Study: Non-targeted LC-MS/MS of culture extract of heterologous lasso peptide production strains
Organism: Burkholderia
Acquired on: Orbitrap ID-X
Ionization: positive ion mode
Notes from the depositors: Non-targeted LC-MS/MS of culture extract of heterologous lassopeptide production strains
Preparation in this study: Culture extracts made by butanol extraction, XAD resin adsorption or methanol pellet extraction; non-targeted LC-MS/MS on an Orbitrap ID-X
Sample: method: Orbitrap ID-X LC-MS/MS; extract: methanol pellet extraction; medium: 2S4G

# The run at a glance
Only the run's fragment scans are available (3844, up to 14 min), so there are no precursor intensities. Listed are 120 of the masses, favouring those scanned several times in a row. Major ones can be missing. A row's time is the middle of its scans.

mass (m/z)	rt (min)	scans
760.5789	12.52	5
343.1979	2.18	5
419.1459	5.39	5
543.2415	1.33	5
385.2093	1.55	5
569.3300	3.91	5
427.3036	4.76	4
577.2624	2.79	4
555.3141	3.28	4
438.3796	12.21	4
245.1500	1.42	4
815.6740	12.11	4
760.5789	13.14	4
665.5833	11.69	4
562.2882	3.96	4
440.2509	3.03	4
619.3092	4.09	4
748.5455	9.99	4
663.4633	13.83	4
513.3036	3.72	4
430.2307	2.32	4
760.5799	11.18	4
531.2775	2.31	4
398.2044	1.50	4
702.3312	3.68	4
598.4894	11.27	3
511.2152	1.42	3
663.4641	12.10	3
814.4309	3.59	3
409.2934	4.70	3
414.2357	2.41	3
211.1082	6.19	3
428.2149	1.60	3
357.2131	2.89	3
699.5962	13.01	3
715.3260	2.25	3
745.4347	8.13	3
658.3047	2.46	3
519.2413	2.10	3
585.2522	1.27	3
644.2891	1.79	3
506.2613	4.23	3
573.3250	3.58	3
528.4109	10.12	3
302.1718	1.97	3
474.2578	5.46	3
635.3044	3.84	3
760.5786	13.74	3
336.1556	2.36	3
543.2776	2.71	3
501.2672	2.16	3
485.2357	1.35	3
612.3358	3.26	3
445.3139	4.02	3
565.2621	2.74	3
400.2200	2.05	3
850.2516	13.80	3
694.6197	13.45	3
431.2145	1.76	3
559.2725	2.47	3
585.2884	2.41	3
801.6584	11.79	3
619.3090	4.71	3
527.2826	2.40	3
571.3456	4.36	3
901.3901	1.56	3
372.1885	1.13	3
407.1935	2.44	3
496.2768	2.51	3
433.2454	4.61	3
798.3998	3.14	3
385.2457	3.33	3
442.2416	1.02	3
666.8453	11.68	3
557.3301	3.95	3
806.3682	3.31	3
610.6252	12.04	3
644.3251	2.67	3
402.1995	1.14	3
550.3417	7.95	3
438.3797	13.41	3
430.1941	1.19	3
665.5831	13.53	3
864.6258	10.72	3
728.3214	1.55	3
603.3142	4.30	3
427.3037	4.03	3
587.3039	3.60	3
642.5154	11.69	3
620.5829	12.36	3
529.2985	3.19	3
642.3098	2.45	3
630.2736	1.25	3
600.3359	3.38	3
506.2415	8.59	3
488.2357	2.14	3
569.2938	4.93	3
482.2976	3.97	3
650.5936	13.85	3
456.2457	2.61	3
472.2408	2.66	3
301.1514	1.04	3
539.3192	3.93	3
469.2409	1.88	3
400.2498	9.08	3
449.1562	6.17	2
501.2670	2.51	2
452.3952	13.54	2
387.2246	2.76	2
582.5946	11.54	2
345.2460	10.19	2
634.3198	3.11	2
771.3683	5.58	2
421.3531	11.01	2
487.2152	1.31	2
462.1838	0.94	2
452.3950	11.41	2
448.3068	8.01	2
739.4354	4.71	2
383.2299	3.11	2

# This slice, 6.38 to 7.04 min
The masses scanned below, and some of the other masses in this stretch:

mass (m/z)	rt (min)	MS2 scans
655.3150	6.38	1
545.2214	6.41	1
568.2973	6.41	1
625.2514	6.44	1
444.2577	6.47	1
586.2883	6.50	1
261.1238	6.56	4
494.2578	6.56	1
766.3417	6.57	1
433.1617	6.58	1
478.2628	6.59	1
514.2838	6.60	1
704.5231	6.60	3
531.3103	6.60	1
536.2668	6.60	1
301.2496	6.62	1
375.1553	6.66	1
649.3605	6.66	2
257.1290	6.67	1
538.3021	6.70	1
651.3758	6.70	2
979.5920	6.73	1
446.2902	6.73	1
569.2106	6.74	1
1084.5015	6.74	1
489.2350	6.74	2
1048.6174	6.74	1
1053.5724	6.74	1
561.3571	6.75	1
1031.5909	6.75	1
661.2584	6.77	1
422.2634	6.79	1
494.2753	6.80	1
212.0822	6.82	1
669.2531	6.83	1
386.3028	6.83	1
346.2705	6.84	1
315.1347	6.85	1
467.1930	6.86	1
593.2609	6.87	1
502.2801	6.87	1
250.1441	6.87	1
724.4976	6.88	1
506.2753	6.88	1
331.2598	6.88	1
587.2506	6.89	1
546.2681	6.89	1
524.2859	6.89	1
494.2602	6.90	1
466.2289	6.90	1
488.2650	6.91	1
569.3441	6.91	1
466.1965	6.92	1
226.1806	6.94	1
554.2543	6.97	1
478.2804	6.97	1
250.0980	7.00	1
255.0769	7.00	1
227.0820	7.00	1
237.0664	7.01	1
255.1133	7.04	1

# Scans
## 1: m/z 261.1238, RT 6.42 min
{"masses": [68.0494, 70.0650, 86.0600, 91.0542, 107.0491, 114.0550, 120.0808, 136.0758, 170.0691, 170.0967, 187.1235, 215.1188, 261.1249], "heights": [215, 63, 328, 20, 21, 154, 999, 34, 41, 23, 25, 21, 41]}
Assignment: [M+H]+ of C14H16N2O3. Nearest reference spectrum cyclo(Phe-4-Hyp), O=C1NC(Cc2ccccc2)C(=O)N2CC(O)CC12; the fit is partial, so an isomer is as likely.
Peaks:
  68.0494 C4H6N+
  70.0650 C4H8N+
  86.0600 C4H8NO+
  91.0542 C7H7+
  114.0550 C5H8NO2+
  120.0808 C8H10N+
  187.1235 C12H15N2+ (C2H2O3 lost)
  215.1188 C13H15N2O+ (CH2O2 lost)
  261.1249 precursor

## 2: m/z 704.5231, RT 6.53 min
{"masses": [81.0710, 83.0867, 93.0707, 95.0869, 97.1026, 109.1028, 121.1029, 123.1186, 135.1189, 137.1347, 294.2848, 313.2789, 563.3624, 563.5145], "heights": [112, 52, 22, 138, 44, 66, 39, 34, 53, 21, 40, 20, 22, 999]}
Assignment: Ion formula C38H75NO8P+; adduct and structure open. Estimated probability 0.91. Class: Glycerophospholipids.
Peaks:
  563.5145 C33H72O4P+

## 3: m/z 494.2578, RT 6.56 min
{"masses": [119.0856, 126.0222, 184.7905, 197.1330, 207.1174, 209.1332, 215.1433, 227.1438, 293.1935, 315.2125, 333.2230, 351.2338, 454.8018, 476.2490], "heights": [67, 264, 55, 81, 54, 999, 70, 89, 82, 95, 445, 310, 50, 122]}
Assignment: Ion formula C26H40NO6S+; adduct and structure open. Estimated probability 0.96.
Peaks:
  119.0856 C9H11+
  126.0222 C2H8NO3S+
  197.1330 C15H17+
  207.1174 C16H15+
  209.1332 C16H17+
  215.1433 C15H19O+
  227.1438 C16H19O+
  293.1935 C18H29OS+

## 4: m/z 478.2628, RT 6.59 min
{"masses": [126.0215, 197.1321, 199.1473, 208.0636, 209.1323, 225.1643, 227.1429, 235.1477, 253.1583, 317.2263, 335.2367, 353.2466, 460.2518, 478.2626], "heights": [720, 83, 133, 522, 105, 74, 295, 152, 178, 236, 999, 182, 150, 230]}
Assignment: Ion formula C26H40NO5S+; adduct and structure open. Estimated probability 1.00.
Peaks:
  126.0215 C2H8NO3S+
  197.1321 C15H17+
  199.1473 C15H19+
  208.0636 C7H14NO4S+
  209.1323 C16H17+
  225.1643 C17H21+
  227.1429 C16H19O+
  235.1477 C18H19+
  253.1583 C18H21O+
  317.2263 C24H29+
  335.2367 C24H31O+
  353.2466 C24H33O2+
  460.2518 C26H38NO4S+ (H2O lost)
  478.2626 precursor

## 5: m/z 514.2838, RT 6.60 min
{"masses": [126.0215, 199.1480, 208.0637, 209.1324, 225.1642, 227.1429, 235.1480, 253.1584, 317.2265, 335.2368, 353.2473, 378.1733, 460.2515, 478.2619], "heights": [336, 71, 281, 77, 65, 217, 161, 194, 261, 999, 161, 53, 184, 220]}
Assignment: [M+H]+ of C26H43NO7S; best candidate, uncertain: 7-oxo-taurodeoxycholate, CC(CCC(=O)NCCS(=O)(=O)O)C1CCC2C3C(=O)CC4CC(O)CCC4(C)C3CC(O)C12C. Estimated probability 0.53.
Ranked candidates for C26H43NO7S [M+H]+:
  7-oxo-taurodeoxycholate, CC(CCC(=O)NCCS(=O)(=O)O)C1CCC2C3C(=O)CC4CC(O)CCC4(C)C3CC(O)C12C 0.53
  none of these 0.47
Peaks:
  126.0215 C2H8NO3S+
  199.1480 C15H19+
  208.0637 C7H14NO4S+
  209.1324 C16H17+
  225.1642 C17H21+
  227.1429 C16H19O+
  235.1480 C18H19+
  253.1584 C18H21O+
  317.2265 C24H29+
  335.2368 C24H31O+
  353.2473 C24H33O2+
  460.2515 C26H38NO4S+ (3 H2O lost)
  478.2619 C26H40NO5S+ (2 H2O lost)

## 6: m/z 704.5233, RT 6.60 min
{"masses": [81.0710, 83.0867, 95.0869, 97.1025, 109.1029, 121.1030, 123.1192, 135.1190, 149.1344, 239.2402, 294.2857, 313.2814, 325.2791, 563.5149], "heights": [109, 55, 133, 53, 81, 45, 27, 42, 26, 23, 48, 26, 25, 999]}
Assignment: Ion formula C38H75NO8P+; adduct and structure open. Estimated probability 0.91. Class: Glycerophospholipids.
Peaks:
  563.5149 C33H72O4P+

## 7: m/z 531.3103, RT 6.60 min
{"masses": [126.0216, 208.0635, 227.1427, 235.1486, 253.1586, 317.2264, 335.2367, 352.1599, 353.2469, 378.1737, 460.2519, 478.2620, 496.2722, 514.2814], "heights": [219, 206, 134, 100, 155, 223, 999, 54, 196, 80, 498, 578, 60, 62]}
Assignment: Comes out with scan 5, and the two masses fit one molecule, C26H43NO7S, as [M+H]+ there and [M+NH4]+ here. That would make the ion C26H47N2O7S+.
Ranked candidates for C26H43NO7S [M+NH4]+:
  7-oxo-taurodeoxycholate, CC(CCC(=O)NCCS(=O)(=O)O)C1CCC2C3C(=O)CC4CC(O)CCC4(C)C3CC(O)C12C 0.44
  none of these 0.56
Peaks:
  126.0216 C2H8NO3S+
  208.0635 C7H14NO4S+
  227.1427 C16H19O+
  235.1486 C18H19+
  460.2519 C26H38NO4S+
  478.2620 C26H40NO5S+ (2 H2O + NH3 lost)
  496.2722 C26H42NO6S+ (H2O + NH3 lost)
  514.2814 C26H44NO7S+ (NH3 lost)

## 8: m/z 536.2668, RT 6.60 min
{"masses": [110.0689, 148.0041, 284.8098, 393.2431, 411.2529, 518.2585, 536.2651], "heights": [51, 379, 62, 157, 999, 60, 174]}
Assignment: Appears at about the same time as scan 5, and the two masses fit one molecule, C26H43NO7S, as [M+H]+ there and [M+Na]+ here. From this scan alone: [M+Na]+ of C26H43NO7S; probably CC(CCC(=O)NCCS(=O)(=O)O)C1CCC2C3C(O)CC4CC(=O)CCC4(C)C3CC(O)C12C or a near isomer. Estimated probability 0.79.
Ranked candidates for C26H43NO7S [M+Na]+:
  CC(CCC(=O)NCCS(=O)(=O)O)C1CCC2C3C(O)CC4CC(=O)CCC4(C)C3CC(O)C12C 0.15
  none of these 0.85
Peaks:
  148.0041 C2H7NNaO3S+
  393.2431 C21H38NaO3S+
  411.2529 C21H40NaO4S+
  536.2651 precursor

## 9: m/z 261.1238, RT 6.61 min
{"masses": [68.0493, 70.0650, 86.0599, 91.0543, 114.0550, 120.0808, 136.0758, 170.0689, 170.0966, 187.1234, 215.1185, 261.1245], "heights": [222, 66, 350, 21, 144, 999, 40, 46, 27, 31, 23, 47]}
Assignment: C14H17N2O3+; most likely C14H16N2O3 as [M+H]+. No structure assigned. Estimated probability 0.92.
Peaks:
  68.0493 C4H6N+
  70.0650 C4H8N+
  86.0599 C4H8NO+
  114.0550 C5H8NO2+
  120.0808 C8H10N+
  136.0758 C8H10NO+
  261.1245 precursor

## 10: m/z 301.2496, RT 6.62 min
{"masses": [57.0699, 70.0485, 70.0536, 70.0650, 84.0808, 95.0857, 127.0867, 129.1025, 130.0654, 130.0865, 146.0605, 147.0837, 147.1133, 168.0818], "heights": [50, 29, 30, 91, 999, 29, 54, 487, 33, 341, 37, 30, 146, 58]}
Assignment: [M+H]+ of C16H32N2O3; best candidate, uncertain: Lys-C10:0, CCCCCCCCCC(=O)NC(CCCCN)C(=O)O. Estimated probability 0.64.
Ranked candidates for C16H32N2O3 [M+H]+:
  Lys-C10:0, CCCCCCCCCC(=O)NC(CCCCN)C(=O)O 0.64
  none of these 0.36
Peaks:
  57.0699 C4H9+
  70.0650 C4H8N+
  84.0808 C5H10N+
  127.0867 C6H11N2O+
  129.1025 C6H13N2O+
  130.0865 C6H12NO2+
  147.1133 C6H15N2O2+

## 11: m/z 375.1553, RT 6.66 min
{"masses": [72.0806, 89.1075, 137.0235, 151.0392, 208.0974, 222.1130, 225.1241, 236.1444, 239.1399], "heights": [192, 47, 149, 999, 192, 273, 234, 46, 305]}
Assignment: C19H23N2O6+; most likely C19H22N2O6 as [M+H]+. No structure assigned. Estimated probability 0.99. Class: Benzene and substituted derivatives.
Ranked candidates for C19H22N2O6 [M+H]+:
  COc1cccc(C(=O)NCCCCNC(=O)c2cccc(O)c2O)c1O (in silico) 0.21
  COc1c(O)cccc1C(=O)NCCCCNC(=O)c1cccc(O)c1O (in silico) 0.04
  none of these 0.75
Peaks:
  72.0806 C4H10N+
  89.1075 C4H13N2+
  137.0235 C7H5O3+
  151.0392 C8H7O3+
  208.0974 C11H14NO3+
  222.1130 C12H16NO3+
  225.1241 C11H17N2O3+
  236.1444 C17H18N+
  239.1399 C12H19N2O3+

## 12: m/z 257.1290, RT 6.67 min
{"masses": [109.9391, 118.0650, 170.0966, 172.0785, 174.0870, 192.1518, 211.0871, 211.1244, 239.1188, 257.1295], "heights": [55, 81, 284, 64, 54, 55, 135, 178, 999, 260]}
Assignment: Ion formula C15H17N2O2+; adduct and structure open. Estimated probability 0.97.
Peaks:
  118.0650 C8H8N+
  170.0966 C12H12N+ (C3H5NO2 lost)
  211.0871 C13H11N2O+ (C2H6O lost)
  239.1188 C15H15N2O+ (H2O lost)
  257.1295 precursor

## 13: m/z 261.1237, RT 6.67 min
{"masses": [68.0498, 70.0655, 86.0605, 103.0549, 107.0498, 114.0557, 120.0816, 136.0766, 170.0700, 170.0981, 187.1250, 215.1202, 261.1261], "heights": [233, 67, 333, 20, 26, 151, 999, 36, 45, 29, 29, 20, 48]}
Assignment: C14H17N2O3+; most likely C14H16N2O3 as [M+H]+. No structure assigned. Estimated probability 0.92.
Peaks:
  68.0498 C4H6N+
  70.0655 C4H8N+
  86.0605 C4H8NO+
  114.0557 C5H8NO2+
  120.0816 C8H10N+
  261.1261 precursor

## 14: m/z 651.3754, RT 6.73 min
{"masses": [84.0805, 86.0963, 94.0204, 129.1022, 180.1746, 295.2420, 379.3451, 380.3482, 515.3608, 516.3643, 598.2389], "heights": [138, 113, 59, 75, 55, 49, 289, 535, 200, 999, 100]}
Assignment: Low-mass fragments fit 129.1022 C6H13N2O+, 86.0963 C5H12N+, 84.0805 C5H10N+.

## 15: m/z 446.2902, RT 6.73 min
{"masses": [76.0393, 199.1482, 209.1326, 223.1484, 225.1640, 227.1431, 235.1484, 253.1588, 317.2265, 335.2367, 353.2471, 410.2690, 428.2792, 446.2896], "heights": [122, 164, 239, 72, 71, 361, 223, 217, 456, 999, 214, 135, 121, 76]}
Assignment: Ion formula C26H40NO5+; adduct and structure open. Estimated probability 0.99.
Peaks:
  76.0393 C2H6NO2+
  199.1482 C15H19+
  209.1326 C16H17+
  223.1484 C17H19+
  225.1640 C17H21+
  227.1431 C16H19O+
  235.1484 C18H19+
  253.1588 C18H21O+
  317.2265 C24H29+
  335.2367 C24H31O+
  353.2471 C24H33O2+ (C2H7NO3 lost)
  410.2690 C26H36NO3+ (2 H2O lost)
  428.2792 C26H38NO4+ (H2O lost)
  446.2896 precursor

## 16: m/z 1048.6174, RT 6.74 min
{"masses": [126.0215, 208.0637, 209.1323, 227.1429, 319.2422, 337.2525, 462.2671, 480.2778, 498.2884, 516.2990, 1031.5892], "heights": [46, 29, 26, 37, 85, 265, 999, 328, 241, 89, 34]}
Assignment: Ion formula C52H94N3O14S2+; adduct and structure open. This ion alone may not settle the call. Estimated probability 0.95.
Peaks:
  126.0215 C2H8NO3S+
  480.2778 C26H42NO5S+
  498.2884 C26H44NO6S+

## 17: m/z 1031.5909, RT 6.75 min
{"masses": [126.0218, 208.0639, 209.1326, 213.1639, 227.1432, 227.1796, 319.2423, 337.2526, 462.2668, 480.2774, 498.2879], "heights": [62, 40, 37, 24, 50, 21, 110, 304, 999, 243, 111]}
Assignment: Ion formula C52H91N2O14S2+; adduct and structure open. Estimated probability 1.00. Class: Steroids and steroid derivatives.
Peaks:
  126.0218 C2H8NO3S+
  208.0639 C7H14NO4S+
  227.1432 C16H19O+
  462.2668 C26H40NO4S+

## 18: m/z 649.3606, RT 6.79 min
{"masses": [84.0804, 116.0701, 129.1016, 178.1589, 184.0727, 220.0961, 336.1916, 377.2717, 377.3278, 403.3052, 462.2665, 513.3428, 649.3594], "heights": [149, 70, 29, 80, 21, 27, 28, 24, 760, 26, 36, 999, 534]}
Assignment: Low-mass fragments fit 116.0701 C5H10NO2+, 84.0804 C5H10N+.

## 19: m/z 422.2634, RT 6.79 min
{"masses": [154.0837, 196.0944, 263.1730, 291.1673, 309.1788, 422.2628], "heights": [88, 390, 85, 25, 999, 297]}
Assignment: C20H37N3NaO5+; most likely C20H37N3O5 as [M+Na]+. No structure assigned. Estimated probability 0.97.
Peaks:
  154.0837 C6H13NNaO2+
  196.0944 C8H15NNaO3+
  263.1730 C13H24N2NaO2+
  309.1788 C14H26N2NaO4+
  422.2628 precursor

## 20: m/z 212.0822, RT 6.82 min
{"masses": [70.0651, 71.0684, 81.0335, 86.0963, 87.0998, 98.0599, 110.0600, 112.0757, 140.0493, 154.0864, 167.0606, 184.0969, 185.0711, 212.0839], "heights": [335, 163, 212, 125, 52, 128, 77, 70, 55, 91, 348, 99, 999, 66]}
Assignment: C12H10N3O+; most likely C12H9N3O as [M+H]+. No structure assigned. Estimated probability 0.83.
Peaks:
  81.0335 C5H5O+
  140.0493 C10H6N+ (C2H4N2O lost)
  167.0606 C11H7N2+ (CH3NO lost)
  185.0711 C11H9N2O+ (HCN lost)
  212.0839 precursor

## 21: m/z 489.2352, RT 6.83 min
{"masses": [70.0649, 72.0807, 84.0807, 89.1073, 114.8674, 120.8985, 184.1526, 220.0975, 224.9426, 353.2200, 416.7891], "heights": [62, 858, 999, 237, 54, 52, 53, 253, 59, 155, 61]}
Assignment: Likely Cepaciachelin, NCCCCNC(=O)C(CCCCNC(=O)c1cccc(O)c1O)NC(=O)c1cccc(O)c1O (C24H32N4O7, [M+H]+). Estimated probability 0.72.
Ranked candidates for C24H32N4O7 [M+H]+:
  Cepaciachelin, NCCCCNC(=O)C(CCCCNC(=O)c1cccc(O)c1O)NC(=O)c1cccc(O)c1O 0.72
  none of these 0.28
Peaks:
  70.0649 C4H8N+
  72.0807 C4H10N+ (*CCCCN)
  84.0807 C5H10N+
  89.1073 C4H13N2+ (*NCCCCN)
  220.0975 C12H14NO3+

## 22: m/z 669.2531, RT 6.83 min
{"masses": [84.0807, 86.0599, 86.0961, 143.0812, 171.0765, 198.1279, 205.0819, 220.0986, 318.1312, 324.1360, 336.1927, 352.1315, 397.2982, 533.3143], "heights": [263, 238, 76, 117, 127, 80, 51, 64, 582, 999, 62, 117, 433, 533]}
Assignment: Low-mass fragments fit 171.0765 C7H11N2O3+, 143.0812 C6H11N2O2+, 86.0961 C5H12N+, 86.0599 C4H8NO+, 84.0807 C5H10N+. Possible markers: 84.0807 (lysine or pipecolate immonium).

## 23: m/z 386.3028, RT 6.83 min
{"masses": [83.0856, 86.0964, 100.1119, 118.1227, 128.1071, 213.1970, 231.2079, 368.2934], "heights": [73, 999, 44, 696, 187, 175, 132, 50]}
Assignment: C20H40N3O4+; most likely C20H39N3O4 as [M+H]+. No structure assigned. Estimated probability 0.98.
Ranked candidates for C20H39N3O4 [M+H]+:
  CCCCC(CO)NC(=O)C(CC(C)C)NC(=O)C(CC(C)C)NC(C)=O 0.08
  CC(=O)NC(CC(C)C)C(=O)NC(CC(C)C)C(=O)NC(CO)CC(C)C (in silico) 0.03
  none of these 0.89
Peaks:
  83.0856 C6H11+
  86.0964 C5H12N+
  100.1119 C6H14N+
  118.1227 C6H16NO+
  128.1071 C7H14NO+
  213.1970 C12H25N2O+

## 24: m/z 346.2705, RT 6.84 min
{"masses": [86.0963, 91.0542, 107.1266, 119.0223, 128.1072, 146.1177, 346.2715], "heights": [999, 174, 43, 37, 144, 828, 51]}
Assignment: Formula candidates: C17H36N3O4+ 0.75. If C17H36N3O4+: fragments: 146.1177 C7H16NO2+, 128.1072 C7H14NO+, 91.0542 C7H7+, 86.0963 C5H12N+.

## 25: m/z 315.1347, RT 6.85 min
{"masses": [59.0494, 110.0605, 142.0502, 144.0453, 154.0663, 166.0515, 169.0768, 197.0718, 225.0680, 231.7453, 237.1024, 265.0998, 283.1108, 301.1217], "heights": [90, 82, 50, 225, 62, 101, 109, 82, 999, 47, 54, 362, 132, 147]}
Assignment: Best ion formula, uncertain: C17H19N2O4+.

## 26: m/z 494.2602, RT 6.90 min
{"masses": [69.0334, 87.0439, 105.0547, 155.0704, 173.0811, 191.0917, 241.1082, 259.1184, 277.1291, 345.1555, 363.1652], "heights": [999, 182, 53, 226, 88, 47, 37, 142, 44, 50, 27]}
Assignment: C22H40NO11+; most likely C22H36O11 as [M+NH4]+. No structure assigned. Estimated probability 0.91.
Ranked candidates for C22H36O11 [M+NH4]+:
  CCOC(=O)CC(C)OC(=O)CC(C)OC(=O)CC(C)OC(=O)CC(C)OC(=O)CC(C)O (in silico) 0.22
  none of these 0.78
Peaks:
  69.0334 C4H5O+
  87.0439 C4H7O2+
  105.0547 C4H9O3+
  155.0704 C8H11O3+
  173.0811 C8H13O4+
  191.0917 C8H15O5+
  259.1184 C12H19O6+
  277.1291 C12H21O7+
  345.1555 C16H25O8+

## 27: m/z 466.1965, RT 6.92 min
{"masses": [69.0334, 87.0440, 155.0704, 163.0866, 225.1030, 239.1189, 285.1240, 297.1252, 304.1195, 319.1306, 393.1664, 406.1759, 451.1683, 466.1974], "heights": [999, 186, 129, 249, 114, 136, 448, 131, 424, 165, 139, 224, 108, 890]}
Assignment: Neutral losses: C2H4O2 to 406.1759. Low-mass fragments fit 155.0704 C8H11O3+, 87.0440 C4H7O2+, 69.0334 C4H5O+.

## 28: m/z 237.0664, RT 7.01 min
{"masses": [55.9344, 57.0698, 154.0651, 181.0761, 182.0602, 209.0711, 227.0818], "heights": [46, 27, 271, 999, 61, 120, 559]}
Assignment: Ion formula C14H9N2O2+; adduct and structure open. Estimated probability 0.94.
Peaks:
  154.0651 C11H8N+ (C3HNO2 lost)
  181.0761 C12H9N2+ (C2O2 lost)
  182.0602 C12H8NO+ (C2HNO lost)
  209.0711 C13H9N2O+ (CO lost)

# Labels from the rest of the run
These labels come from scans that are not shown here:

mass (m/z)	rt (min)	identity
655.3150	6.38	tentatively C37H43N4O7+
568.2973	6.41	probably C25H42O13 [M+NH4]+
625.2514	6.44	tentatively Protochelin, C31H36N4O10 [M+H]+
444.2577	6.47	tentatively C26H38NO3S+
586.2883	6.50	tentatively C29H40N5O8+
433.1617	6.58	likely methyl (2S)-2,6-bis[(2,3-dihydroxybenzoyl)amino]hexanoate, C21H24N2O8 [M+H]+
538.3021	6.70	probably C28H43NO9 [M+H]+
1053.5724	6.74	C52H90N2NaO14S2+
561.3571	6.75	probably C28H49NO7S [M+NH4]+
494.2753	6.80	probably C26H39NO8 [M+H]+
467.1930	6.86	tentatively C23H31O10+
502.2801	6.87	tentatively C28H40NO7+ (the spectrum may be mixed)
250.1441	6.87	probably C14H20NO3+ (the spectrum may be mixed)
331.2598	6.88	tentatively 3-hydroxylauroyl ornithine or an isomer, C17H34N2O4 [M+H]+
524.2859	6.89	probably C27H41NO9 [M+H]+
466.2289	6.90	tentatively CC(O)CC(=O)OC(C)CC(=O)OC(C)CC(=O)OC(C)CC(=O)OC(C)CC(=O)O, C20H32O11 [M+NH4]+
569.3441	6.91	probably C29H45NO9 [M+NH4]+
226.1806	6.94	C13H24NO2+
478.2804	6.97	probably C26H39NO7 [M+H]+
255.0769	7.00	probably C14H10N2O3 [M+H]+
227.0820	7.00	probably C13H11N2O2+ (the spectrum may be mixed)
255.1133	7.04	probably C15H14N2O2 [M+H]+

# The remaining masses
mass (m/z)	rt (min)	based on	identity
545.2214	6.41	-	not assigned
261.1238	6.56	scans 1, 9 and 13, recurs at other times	tentatively cyclo(Phe-4-Hyp) or an isomer, C14H16N2O3 [M+H]+ (perhaps background, or a peak's tail)
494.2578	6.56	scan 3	C26H40NO6S+
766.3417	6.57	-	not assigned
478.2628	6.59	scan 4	C26H40NO5S+
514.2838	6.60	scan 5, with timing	tentatively 7-oxo-taurodeoxycholate, C26H43NO7S [M+H]+, though it may just be [M+H]+ of the molecule that gives 536.2668 (C26H43NO7S)
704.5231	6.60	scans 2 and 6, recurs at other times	C38H75NO8P+ (perhaps background, or a peak's tail)
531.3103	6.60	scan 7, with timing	probably [M+NH4]+ of the molecule that gives 536.2668 (C26H43NO7S)
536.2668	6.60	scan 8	likely CC(CCC(=O)NCCS(=O)(=O)O)C1CCC2C3C(O)CC4CC(=O)CCC4(C)C3CC(O)C12C or an isomer, C26H43NO7S [M+Na]+
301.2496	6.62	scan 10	tentatively Lys-C10:0, C16H32N2O3 [M+H]+
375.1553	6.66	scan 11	probably C19H22N2O6 [M+H]+
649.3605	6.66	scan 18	not assigned
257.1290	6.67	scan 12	C15H17N2O2+
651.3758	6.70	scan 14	not assigned
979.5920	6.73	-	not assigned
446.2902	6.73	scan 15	C26H40NO5+
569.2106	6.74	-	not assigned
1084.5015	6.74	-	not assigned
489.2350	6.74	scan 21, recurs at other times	likely Cepaciachelin, C24H32N4O7 [M+H]+ (perhaps background, or a peak's tail)
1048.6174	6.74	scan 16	probably C52H94N3O14S2+
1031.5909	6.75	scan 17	C52H91N2O14S2+
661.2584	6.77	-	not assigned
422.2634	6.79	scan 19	probably C20H37N3O5 [M+Na]+
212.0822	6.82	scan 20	probably C12H9N3O [M+H]+
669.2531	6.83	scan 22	not assigned
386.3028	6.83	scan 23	probably C20H39N3O4 [M+H]+
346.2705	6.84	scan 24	not assigned
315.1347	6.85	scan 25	tentatively C17H19N2O4+
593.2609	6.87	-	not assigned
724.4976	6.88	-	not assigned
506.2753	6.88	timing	probably [M+H-H2O]+ of the molecule that gives 524.2859 (C27H41NO9)
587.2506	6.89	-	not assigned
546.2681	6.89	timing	probably [M+Na]+ of the molecule that gives 524.2859 (C27H41NO9)
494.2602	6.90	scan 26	probably C22H36O11 [M+NH4]+
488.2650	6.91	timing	probably [M+H-2H2O]+ of the molecule that gives 524.2859 (C27H41NO9)
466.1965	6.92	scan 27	not assigned
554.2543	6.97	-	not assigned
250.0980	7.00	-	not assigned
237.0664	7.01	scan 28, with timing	probably [M+H-H2O]+ of the molecule that gives 255.0769 (C14H10N2O3)

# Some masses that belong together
- At 6.60 min, 2 masses probably come from one molecule, likely CC(CCC(=O)NCCS(=O)(=O)O)C1CCC2C3C(O)CC4CC(=O)CCC4(C)C3CC(O)C12C or an isomer (C26H43NO7S): 536.2668 [M+Na]+ and 531.3103 [M+NH4]+.
- At 6.89 min, 4 masses probably come from one molecule, C27H41NO9: 524.2859 [M+H]+, 546.2681 [M+Na]+, 506.2753 [M+H-H2O]+ and 488.2650 [M+H-2H2O]+.
- At 7.00 min, 2 masses probably come from one molecule, C14H10N2O3: 255.0769 [M+H]+ and 237.0664 [M+H-H2O]+.